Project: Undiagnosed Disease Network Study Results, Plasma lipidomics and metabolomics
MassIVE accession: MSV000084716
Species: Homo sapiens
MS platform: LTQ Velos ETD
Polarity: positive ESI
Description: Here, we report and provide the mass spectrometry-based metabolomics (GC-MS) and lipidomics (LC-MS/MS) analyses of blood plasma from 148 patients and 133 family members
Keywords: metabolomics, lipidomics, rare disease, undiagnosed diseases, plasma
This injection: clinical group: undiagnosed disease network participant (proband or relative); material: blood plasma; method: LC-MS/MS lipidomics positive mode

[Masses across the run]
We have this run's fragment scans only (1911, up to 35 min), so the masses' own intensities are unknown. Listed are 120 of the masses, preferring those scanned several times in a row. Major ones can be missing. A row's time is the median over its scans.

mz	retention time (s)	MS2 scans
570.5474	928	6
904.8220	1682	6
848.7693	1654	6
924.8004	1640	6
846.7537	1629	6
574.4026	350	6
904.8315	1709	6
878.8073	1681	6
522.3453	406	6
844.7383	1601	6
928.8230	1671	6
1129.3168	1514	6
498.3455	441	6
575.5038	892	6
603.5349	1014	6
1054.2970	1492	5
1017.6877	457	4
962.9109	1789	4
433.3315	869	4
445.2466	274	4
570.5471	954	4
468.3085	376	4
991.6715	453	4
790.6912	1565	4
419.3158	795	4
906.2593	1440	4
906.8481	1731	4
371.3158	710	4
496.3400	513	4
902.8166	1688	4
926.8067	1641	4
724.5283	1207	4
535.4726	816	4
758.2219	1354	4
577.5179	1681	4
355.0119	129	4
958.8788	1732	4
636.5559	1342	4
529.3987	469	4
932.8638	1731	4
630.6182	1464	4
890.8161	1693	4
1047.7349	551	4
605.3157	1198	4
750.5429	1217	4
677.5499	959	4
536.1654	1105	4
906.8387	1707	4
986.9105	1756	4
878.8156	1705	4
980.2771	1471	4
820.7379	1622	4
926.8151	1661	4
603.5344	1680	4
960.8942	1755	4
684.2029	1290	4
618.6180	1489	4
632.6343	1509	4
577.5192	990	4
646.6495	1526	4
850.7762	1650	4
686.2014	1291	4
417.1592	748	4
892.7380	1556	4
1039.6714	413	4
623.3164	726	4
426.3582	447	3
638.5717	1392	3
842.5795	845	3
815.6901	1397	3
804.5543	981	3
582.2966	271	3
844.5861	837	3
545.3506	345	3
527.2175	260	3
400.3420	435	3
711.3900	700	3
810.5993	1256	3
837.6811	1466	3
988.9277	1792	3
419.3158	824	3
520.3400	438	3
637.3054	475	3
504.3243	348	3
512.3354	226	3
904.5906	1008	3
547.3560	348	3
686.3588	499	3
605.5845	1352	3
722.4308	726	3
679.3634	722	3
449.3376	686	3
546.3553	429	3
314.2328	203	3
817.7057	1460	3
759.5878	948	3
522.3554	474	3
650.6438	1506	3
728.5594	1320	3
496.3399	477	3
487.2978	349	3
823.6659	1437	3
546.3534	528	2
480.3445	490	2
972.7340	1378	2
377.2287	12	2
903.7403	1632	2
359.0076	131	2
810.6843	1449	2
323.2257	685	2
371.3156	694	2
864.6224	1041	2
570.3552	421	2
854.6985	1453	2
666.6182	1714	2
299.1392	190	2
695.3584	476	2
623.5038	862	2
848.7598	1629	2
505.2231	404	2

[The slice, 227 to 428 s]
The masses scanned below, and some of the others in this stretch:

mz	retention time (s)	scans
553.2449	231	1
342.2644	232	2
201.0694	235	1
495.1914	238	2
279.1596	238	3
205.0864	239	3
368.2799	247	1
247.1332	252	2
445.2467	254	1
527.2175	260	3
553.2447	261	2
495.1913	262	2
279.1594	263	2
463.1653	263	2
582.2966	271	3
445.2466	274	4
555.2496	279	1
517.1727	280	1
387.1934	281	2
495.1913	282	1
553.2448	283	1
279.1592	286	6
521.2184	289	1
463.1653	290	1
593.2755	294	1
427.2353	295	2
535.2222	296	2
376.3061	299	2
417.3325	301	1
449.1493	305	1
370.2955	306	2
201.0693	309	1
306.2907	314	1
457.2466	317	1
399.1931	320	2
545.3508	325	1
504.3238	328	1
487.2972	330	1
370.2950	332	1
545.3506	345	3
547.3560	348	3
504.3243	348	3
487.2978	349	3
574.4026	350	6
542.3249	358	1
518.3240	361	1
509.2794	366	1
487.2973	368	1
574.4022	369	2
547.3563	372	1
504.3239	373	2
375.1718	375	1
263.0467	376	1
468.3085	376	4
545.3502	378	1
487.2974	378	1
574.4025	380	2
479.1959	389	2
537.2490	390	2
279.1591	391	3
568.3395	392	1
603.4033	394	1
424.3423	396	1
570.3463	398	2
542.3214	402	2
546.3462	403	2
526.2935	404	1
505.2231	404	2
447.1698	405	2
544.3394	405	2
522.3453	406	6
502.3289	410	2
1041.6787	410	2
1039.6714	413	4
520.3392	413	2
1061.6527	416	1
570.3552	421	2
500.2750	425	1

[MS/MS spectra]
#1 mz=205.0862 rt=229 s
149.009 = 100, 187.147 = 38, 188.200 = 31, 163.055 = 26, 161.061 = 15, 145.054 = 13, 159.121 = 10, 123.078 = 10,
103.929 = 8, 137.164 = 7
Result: Ion formula probably C12H13O3+. A better scan would help confirm this. Some main peaks are unassigned, so the spectrum may be mixed.

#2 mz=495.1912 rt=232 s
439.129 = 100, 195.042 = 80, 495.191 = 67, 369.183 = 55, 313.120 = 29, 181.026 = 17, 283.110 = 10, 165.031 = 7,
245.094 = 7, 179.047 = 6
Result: Precursor loses C4H8 to 439.129. Ranked ion formulas (unconfirmed): C21H37O9P2+ 0.54. Top candidate: [M+H]+ of C21H36O9P2. Under C21H37O9P2+: peaks explained: 439.129 C17H29O9P2+, 369.183 C19H30O5P+, 313.120 C15H22O5P+, 283.110 C14H20O4P+, 245.094 C11H18O4P+, 195.042 C6H12O5P+, 181.026 C5H10O5P+, 179.047 C6H12O4P+, 165.031 C5H10O4P+.

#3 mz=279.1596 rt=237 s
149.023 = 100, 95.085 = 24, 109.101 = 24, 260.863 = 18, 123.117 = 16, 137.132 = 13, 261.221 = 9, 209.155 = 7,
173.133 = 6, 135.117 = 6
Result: Likely formula C16H22O4 ([M+H]+, ion C16H23O4+). A better scan would help confirm this. Estimated probability 0.78.
Structure candidates for C16H22O4 [M+H]+, most likely first:
- Dibutyl phthalate, CCCCOC(=O)c1ccccc1C(=O)OCCCC (0.25)
- other (0.75)
Peak formulas, by exact mass:
- 173.133 C13H17+
- 149.023 C8H5O3+
- 137.132 C10H17+
- 135.117 C10H15+
- 123.117 C9H15+
- 109.101 C8H13+
- 95.085 C7H11+

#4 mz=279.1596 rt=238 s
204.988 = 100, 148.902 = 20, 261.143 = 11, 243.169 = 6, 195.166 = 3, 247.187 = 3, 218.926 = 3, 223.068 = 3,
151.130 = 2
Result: Ion formula probably C16H23O4+. A better scan would help confirm this. Some main peaks are unassigned, so the spectrum may be mixed.

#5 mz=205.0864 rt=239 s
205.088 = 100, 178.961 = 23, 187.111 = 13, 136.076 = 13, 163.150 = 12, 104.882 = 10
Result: Ion formula probably C12H13O3+. A better scan would help confirm this.

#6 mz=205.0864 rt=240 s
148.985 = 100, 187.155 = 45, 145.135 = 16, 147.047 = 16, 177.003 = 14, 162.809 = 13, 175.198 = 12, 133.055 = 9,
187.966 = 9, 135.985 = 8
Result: Ion formula probably C12H13O3+. A better scan would help confirm this. Some main peaks are unassigned, so the spectrum may be mixed.

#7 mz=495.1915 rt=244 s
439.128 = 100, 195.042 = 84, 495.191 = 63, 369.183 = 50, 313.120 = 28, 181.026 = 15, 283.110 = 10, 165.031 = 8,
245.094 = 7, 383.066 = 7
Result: Precursor loses C4H8 to 439.128. Ranked ion formulas (unconfirmed): C21H37O9P2+ 0.37.

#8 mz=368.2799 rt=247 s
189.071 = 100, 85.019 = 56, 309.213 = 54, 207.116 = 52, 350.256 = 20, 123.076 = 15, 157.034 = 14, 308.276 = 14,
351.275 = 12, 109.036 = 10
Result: Ion formula probably C21H38NO4+. A better scan would help confirm this. Some main peaks are unassigned, so the spectrum may be mixed.

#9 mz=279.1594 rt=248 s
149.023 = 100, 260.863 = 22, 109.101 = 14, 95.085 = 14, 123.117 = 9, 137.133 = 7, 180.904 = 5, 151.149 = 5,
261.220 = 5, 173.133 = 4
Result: Likely formula C16H22O4 ([M+H]+, ion C16H23O4+). Estimated probability 0.93. Likely class: Benzene and substituted derivatives.
Peak formulas, by exact mass:
- 173.133 C13H17+
- 149.023 C8H5O3+
- 137.133 C10H17+
- 123.117 C9H15+
- 109.101 C8H13+
- 95.085 C7H11+

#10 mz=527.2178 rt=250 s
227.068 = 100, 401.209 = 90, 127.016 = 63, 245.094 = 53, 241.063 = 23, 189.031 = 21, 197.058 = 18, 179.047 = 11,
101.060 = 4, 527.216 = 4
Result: Likely formula C22H40O10P2 ([M+H]+, ion C22H41O10P2+). Estimated probability 0.81.
Structure candidates for C22H40O10P2 [M+H]+, most likely first:
- COP(=O)(OC)OCC(CO)(CO)COP(=O)(OC)Oc1ccc(C(C)(C)C)cc1C(C)(C)C (in silico) (0.14)
- other (0.86)
Peak formulas, by exact mass:
- 527.216 C22H41O10P2+ precursor
- 401.209 C20H34O6P+
- 245.094 C11H18O4P+
- 241.063 C11H14O4P+
- 227.068 C7H16O6P+
- 197.058 C6H14O5P+
- 189.031 C7H10O4P+
- 179.047 C6H12O4P+
- 127.016 C2H8O4P+
- 101.060 C5H9O2+

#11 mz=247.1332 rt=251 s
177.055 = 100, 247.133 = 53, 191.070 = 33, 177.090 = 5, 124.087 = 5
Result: Composition C15H19O3+; not identified further. Estimated probability 0.95.
Peak formulas, by exact mass:
- 247.133 C15H19O3+ precursor
- 191.070 C11H11O3+ (loss of C4H8)
- 177.090 C11H13O2+ (loss of C4H6O)
- 177.055 C10H9O3+ (loss of C5H10)

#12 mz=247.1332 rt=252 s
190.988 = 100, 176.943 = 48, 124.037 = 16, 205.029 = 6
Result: Composition C15H19O3+; not identified further. A better scan would help confirm this. Some main peaks are unassigned, so the spectrum may be mixed.

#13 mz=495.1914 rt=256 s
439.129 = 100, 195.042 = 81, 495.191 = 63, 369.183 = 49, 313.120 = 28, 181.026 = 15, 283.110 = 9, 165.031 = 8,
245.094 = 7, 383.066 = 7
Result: Precursor loses C4H8 to 439.129. Ranked ion formulas (unconfirmed): C21H37O9P2+ 0.52. Top candidate: [M+H]+ of C21H36O9P2. Under C21H37O9P2+: assigned product ions: 439.129 C17H29O9P2+, 383.066 C13H21O9P2+, 369.183 C19H30O5P+, 313.120 C15H22O5P+, 283.110 C14H20O4P+, 245.094 C11H18O4P+, 195.042 C6H12O5P+, 181.026 C5H10O5P+, 165.031 C5H10O4P+.

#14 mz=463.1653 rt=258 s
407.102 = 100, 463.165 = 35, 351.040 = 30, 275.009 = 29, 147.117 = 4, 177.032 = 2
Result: Precursor loses C4H8 to 407.102. Ranked ion formulas (unconfirmed): C21H27N4O6S+ 0.10.

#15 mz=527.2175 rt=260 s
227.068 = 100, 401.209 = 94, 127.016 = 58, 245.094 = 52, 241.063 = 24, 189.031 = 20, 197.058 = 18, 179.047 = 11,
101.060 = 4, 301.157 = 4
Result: Likely formula C22H40O10P2 ([M+H]+, ion C22H41O10P2+). Estimated probability 0.81.
Structure candidates for C22H40O10P2 [M+H]+, most likely first:
- COP(=O)(OC)OCC(CO)(CO)COP(=O)(OC)Oc1ccc(C(C)(C)C)cc1C(C)(C)C (in silico) (0.14)
- other (0.86)
Peak formulas, by exact mass:
- 401.209 C20H34O6P+
- 245.094 C11H18O4P+
- 241.063 C11H14O4P+
- 227.068 C7H16O6P+
- 197.058 C6H14O5P+
- 189.031 C7H10O4P+
- 179.047 C6H12O4P+
- 127.016 C2H8O4P+

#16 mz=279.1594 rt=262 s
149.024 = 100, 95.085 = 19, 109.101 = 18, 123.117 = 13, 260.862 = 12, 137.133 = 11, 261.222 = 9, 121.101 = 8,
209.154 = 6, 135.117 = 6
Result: Likely formula C16H22O4 ([M+H]+, ion C16H23O4+). Estimated probability 0.90. Likely class: Benzene and substituted derivatives.
Peak formulas, by exact mass:
- 209.154 C13H21O2+ (loss of C3H2O2)
- 149.024 C8H5O3+
- 137.133 C10H17+
- 135.117 C10H15+
- 123.117 C9H15+
- 121.101 C9H13+
- 109.101 C8H13+
- 95.085 C7H11+

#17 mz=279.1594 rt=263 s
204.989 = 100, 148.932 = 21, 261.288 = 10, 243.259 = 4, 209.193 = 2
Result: Ion formula probably C16H23O4+. A better scan would help confirm this. Some main peaks are unassigned, so the spectrum may be mixed.

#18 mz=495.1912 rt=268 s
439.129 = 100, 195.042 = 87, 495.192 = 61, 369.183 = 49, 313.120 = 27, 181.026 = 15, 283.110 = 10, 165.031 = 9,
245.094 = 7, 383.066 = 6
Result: Precursor loses C4H8 to 439.129. Ranked ion formulas (unconfirmed): C21H37O9P2+ 0.59. Top candidate: [M+H]+ of C21H36O9P2. Under C21H37O9P2+: peaks explained: 439.129 C17H29O9P2+, 383.066 C13H21O9P2+, 369.183 C19H30O5P+, 313.120 C15H22O5P+, 283.110 C14H20O4P+, 245.094 C11H18O4P+, 195.042 C6H12O5P+, 181.026 C5H10O5P+, 165.031 C5H10O4P+.

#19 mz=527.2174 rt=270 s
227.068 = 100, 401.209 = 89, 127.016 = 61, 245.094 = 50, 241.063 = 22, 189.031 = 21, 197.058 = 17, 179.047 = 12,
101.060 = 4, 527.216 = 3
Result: Likely formula C22H40O10P2 ([M+H]+, ion C22H41O10P2+). Estimated probability 0.81.
Structure candidates for C22H40O10P2 [M+H]+, most likely first:
- COP(=O)(OC)OCC(CO)(CO)COP(=O)(OC)Oc1ccc(C(C)(C)C)cc1C(C)(C)C (in silico) (0.14)
- other (0.86)
Peak formulas, by exact mass:
- 527.216 C22H41O10P2+ precursor
- 401.209 C20H34O6P+
- 245.094 C11H18O4P+
- 241.063 C11H14O4P+
- 227.068 C7H16O6P+
- 197.058 C6H14O5P+
- 189.031 C7H10O4P+
- 179.047 C6H12O4P+
- 127.016 C2H8O4P+
- 101.060 C5H9O2+

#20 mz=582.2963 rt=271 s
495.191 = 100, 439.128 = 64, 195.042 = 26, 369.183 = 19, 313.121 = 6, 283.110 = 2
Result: Ranked ion formulas (unconfirmed): C35H40N3O5+ 0.16.

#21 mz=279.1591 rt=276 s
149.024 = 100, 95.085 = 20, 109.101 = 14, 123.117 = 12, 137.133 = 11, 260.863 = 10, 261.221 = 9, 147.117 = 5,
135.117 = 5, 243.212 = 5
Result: Likely formula C16H22O4 ([M+H]+, ion C16H23O4+). Estimated probability 0.81. Likely class: Benzene and substituted derivatives. A better scan would help confirm this.
Structure candidates for C16H22O4 [M+H]+, most likely first:
- Dibutyl phthalate, CCCCOC(=O)c1ccccc1C(=O)OCCCC (0.12)
- Diisobutyl phthalate, CC(C)COC(=O)c1ccccc1C(=O)OCC(C)C (0.04)
- Octyl hydrogen phthalate, CCCCCCCCOC(=O)c1ccccc1C(=O)O (0.04)
- other (0.80)
Peak formulas, by exact mass:
- 149.024 C8H5O3+
- 147.117 C11H15+
- 137.133 C10H17+
- 135.117 C10H15+
- 123.117 C9H15+
- 109.101 C8H13+
- 95.085 C7H11+

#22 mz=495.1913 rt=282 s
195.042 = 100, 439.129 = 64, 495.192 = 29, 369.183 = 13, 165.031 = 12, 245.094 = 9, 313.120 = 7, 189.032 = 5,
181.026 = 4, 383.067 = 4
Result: Precursor loses C4H8 to 439.129. Ranked ion formulas (unconfirmed): C21H37O9P2+ 0.55. Top candidate: [M+H]+ of C21H36O9P2. Under C21H37O9P2+: fragments: 439.129 C17H29O9P2+, 383.067 C13H21O9P2+, 369.183 C19H30O5P+, 313.120 C15H22O5P+, 245.094 C11H18O4P+, 195.042 C6H12O5P+, 189.032 C7H10O4P+, 181.026 C5H10O5P+, 165.031 C5H10O4P+.

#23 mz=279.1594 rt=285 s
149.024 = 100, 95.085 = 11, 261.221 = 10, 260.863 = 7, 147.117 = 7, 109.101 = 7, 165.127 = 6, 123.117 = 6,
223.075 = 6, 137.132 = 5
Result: Likely formula C16H22O4 ([M+H]+, ion C16H23O4+). Estimated probability 0.96. Likely class: Benzene and substituted derivatives.
Peak formulas, by exact mass:
- 165.127 C11H17O+
- 149.024 C8H5O3+
- 147.117 C11H15+
- 137.132 C10H17+
- 123.117 C9H15+
- 109.101 C8H13+
- 95.085 C7H11+

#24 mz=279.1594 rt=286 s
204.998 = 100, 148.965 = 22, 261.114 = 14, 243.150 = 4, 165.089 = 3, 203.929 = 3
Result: Composition C16H23O4+; not identified further. A better scan would help confirm this. Some main peaks are unassigned, so the spectrum may be mixed.

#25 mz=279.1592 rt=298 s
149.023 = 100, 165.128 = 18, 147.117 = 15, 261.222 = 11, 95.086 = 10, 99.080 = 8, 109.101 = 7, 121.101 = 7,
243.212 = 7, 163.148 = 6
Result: Likely formula C16H22O4 ([M+H]+, ion C16H23O4+). Estimated probability 1.00. Likely class: Benzene and substituted derivatives.
Peak formulas, by exact mass:
- 165.128 C11H17O+
- 163.148 C12H19+
- 149.023 C8H5O3+
- 147.117 C11H15+
- 121.101 C9H13+
- 109.101 C8H13+
- 99.080 C6H11O+
- 95.086 C7H11+

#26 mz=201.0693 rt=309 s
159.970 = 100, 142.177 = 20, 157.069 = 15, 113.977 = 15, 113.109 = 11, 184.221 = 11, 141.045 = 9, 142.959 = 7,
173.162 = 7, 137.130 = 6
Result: No confident match or formula.

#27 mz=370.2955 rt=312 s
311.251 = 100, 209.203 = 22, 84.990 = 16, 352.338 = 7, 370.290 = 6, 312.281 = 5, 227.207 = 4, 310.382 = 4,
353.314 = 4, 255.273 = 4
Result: Ion formula probably C21H40NO4+. A better scan would help confirm this. Some main peaks are unassigned, so the spectrum may be mixed.

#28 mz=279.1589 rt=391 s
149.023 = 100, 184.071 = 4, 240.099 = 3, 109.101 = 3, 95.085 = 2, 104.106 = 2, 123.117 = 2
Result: Tentatively Dibutyl phthalate, CCCCOC(=O)c1ccccc1C(=O)OCCCC or a related isomer (C16H22O4, [M+H]+). Estimated probability 0.52.
Peak formulas, by exact mass:
- 149.023 C8H5O3+

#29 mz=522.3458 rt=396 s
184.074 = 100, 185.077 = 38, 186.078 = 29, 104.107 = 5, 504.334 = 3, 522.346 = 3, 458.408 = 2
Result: A weak lead: LPC 18:2, C26H50NO7P, [M+H]+. What was isolated is the M+2 isotope of that ion. Estimated probability 0.54.

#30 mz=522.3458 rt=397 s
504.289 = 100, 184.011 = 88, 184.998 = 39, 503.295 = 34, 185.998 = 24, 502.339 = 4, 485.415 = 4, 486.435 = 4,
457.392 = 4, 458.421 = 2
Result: Ion formula probably C26H51NO7P+. What was isolated is the M+2 isotope of that ion.

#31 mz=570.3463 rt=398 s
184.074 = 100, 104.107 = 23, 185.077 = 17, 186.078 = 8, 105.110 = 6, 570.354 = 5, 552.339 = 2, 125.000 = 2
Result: Likely the lipid LPC 22:6 (C30H50NO7P, [M+H]+). What was isolated is the M+2 isotope of that ion. Estimated probability 0.75.

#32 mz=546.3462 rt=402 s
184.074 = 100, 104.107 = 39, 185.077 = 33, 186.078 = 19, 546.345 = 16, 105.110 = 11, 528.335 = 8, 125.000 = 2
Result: Ion formula probably C28H51NO7P+. What was isolated is the M+2 isotope of that ion. Estimated probability 0.51.

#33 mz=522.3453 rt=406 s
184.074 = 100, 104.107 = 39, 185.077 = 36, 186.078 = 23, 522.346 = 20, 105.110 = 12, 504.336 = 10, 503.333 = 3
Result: A weak lead: LPC 18:2, C26H50NO7P, [M+H]+. What was isolated is the M+2 isotope of that ion. Estimated probability 0.64.

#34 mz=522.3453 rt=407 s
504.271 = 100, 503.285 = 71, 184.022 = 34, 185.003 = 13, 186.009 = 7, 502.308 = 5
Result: Ion formula probably C26H51NO7P+. What was isolated is the M+2 isotope of that ion.

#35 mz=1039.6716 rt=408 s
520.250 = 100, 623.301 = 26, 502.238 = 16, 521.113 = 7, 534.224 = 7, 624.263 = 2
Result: Ion formula probably C52H101N2O14P2+. A better scan would help confirm this. Some main peaks are unassigned, so the spectrum may be mixed.

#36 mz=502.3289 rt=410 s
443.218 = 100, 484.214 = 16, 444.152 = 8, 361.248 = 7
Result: Ion formula probably C26H49NO6P+. A better scan would help confirm this.

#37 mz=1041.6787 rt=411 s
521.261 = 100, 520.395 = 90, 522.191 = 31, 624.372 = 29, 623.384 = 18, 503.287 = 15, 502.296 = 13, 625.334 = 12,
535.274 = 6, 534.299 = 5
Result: Ion formula probably C52H101N2O14P2+. What was isolated is the M+2 isotope of that ion.

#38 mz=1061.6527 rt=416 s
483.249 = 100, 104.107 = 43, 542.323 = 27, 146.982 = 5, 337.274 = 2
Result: Composition C52H100N2NaO14P2+; not identified further. Estimated probability 0.91.
Peak formulas, by exact mass:
- 146.982 C2H5NaO4P+
- 104.107 C5H14NO+

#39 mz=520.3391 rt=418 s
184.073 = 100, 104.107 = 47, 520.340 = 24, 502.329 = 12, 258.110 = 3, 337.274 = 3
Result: [M+H]+ of LPC 18:2, C26H50NO7P (rule-based lipid annotation).
Peak formulas, by exact mass:
- 520.340 C26H51NO7P+ precursor
- 502.329 C26H49NO6P+ (loss of H2O)
- 184.073 C5H15NO4P+
- 104.107 C5H14NO+

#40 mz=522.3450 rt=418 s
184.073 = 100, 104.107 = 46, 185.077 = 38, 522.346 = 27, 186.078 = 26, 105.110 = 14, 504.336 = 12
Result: Precursor loses H2O to 504.336. By mass alone: 104.107 C5H14NO+. Often a marker: 104.107 (choline); isomers are possible.

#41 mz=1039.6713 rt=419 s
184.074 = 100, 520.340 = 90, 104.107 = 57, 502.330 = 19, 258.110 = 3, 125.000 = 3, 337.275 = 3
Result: Comes out with scan 39, and the two masses fit one molecule, C26H50NO7P, as [M+H]+ there and [2M+H]+ here. That would make the ion C52H101N2O14P2+.
Peak formulas, by exact mass:
- 184.074 C5H15NO4P+
- 104.107 C5H14NO+

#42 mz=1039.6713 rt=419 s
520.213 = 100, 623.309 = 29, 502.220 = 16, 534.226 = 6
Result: Elutes with scan 39, and together they fit one molecule, C26H50NO7P, as [M+H]+ there and [2M+H]+ here. So this ion is probably C52H101N2O14P2+.

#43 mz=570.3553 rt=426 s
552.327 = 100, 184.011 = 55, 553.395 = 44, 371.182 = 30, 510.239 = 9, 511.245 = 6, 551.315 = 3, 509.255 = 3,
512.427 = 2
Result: Ion formula probably C30H53NO7P+. A better scan would help confirm this. Some main peaks are unassigned, so the spectrum may be mixed.

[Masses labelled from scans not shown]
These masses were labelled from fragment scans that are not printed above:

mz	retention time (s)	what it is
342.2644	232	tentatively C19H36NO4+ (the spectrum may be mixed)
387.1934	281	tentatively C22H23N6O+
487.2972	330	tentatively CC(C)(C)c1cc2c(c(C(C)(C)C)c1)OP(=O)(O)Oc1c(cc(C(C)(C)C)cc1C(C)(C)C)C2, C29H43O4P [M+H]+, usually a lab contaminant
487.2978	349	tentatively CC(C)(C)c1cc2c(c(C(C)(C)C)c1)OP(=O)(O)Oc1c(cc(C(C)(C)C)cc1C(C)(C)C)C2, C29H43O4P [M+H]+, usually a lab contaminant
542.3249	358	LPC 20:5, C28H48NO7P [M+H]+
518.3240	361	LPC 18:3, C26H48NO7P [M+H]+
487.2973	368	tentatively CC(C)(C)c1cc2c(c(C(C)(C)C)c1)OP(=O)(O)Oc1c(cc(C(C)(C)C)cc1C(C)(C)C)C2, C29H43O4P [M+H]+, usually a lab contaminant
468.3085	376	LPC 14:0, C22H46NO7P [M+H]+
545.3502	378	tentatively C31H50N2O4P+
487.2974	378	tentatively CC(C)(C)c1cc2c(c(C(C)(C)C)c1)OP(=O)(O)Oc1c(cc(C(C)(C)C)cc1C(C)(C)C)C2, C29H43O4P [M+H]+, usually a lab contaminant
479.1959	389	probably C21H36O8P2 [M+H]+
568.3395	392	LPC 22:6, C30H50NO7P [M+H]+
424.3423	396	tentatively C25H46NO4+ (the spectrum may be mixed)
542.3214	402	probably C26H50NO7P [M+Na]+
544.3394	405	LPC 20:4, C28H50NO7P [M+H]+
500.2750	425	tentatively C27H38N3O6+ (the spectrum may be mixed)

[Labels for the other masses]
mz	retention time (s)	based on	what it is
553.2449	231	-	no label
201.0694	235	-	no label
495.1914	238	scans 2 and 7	no label
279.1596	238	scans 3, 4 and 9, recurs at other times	probably C16H22O4 [M+H]+ (perhaps background, or a peak's tail)
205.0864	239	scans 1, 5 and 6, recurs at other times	tentatively C12H13O3+ (the spectrum may be mixed) (perhaps background, or a peak's tail)
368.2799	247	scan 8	tentatively C21H38NO4+ (the spectrum may be mixed)
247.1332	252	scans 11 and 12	C15H19O3+
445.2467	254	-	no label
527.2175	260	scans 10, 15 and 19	probably C22H40O10P2 [M+H]+
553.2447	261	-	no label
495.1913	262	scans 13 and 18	no label
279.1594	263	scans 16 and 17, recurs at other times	probably C16H22O4 [M+H]+ (perhaps background, or a peak's tail)
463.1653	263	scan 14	no label
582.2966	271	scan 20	no label
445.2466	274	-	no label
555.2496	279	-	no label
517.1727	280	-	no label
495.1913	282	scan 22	no label
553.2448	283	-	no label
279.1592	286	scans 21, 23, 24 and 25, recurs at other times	probably C16H22O4 [M+H]+ (perhaps background, or a peak's tail)
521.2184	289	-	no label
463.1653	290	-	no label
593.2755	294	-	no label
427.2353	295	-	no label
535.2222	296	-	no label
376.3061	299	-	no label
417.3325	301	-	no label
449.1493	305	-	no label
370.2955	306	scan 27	tentatively C21H40NO4+ (the spectrum may be mixed)
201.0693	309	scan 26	no label
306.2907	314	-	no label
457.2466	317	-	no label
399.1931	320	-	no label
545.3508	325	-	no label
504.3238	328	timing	probably [M+NH4]+ of the molecule that gives 487.2972 (C29H43O4P), usually a lab contaminant
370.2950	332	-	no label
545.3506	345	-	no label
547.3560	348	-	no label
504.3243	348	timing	probably [M+NH4]+ of the molecule that gives 487.2978 (C29H43O4P), usually a lab contaminant
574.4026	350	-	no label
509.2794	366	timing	probably [M+Na]+ of the molecule that gives 487.2973 (C29H43O4P), usually a lab contaminant
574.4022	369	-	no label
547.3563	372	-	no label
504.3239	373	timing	probably [M+NH4]+ of the molecule that gives 487.2973 (C29H43O4P), usually a lab contaminant
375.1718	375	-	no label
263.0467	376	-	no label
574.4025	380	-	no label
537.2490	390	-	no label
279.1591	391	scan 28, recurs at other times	tentatively Dibutyl phthalate or an isomer, C16H22O4 [M+H]+, usually a lab contaminant (perhaps background, or a peak's tail)
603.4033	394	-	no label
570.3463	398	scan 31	perhaps an isotope peak of C30H51NO7P+
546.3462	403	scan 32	perhaps an isotope peak of C28H51NO7P+
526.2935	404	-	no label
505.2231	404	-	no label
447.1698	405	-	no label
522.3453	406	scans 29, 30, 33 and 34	perhaps an isotope peak of C26H51NO7P+
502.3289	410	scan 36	tentatively C26H49NO6P+
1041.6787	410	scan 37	perhaps an isotope peak of C52H101N2O14P2+
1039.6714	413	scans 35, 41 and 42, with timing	probably [2M+H]+ of the molecule that gives 520.3392 (LPC 18:2)
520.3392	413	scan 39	LPC 18:2, C26H50NO7P [M+H]+
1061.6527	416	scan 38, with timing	probably [2M+Na]+ of the molecule that gives 520.3392 (LPC 18:2)
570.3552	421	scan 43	tentatively C30H53NO7P+ (the spectrum may be mixed)

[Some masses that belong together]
- At 330 s, 2 masses probably come from one molecule, tentatively CC(C)(C)c1cc2c(c(C(C)(C)C)c1)OP(=O)(O)Oc1c(cc(C(C)(C)C)cc1C(C)(C)C)C2 (C29H43O4P), usually a lab contaminant: 487.2972 [M+H]+ and 504.3238 [M+NH4]+.
- At 349 s, 2 masses probably come from one molecule, tentatively CC(C)(C)c1cc2c(c(C(C)(C)C)c1)OP(=O)(O)Oc1c(cc(C(C)(C)C)cc1C(C)(C)C)C2 (C29H43O4P), usually a lab contaminant: 487.2978 [M+H]+ and 504.3243 [M+NH4]+.
- At 368 s, 3 masses probably come from one molecule, tentatively CC(C)(C)c1cc2c(c(C(C)(C)C)c1)OP(=O)(O)Oc1c(cc(C(C)(C)C)cc1C(C)(C)C)C2 (C29H43O4P), usually a lab contaminant: 487.2973 [M+H]+, 509.2794 [M+Na]+ and 504.3239 [M+NH4]+.
- At 413 s, 3 masses probably come from one molecule, LPC 18:2 (C26H50NO7P): 520.3392 [M+H]+, 1039.6714 [2M+H]+ and 1061.6527 [2M+Na]+.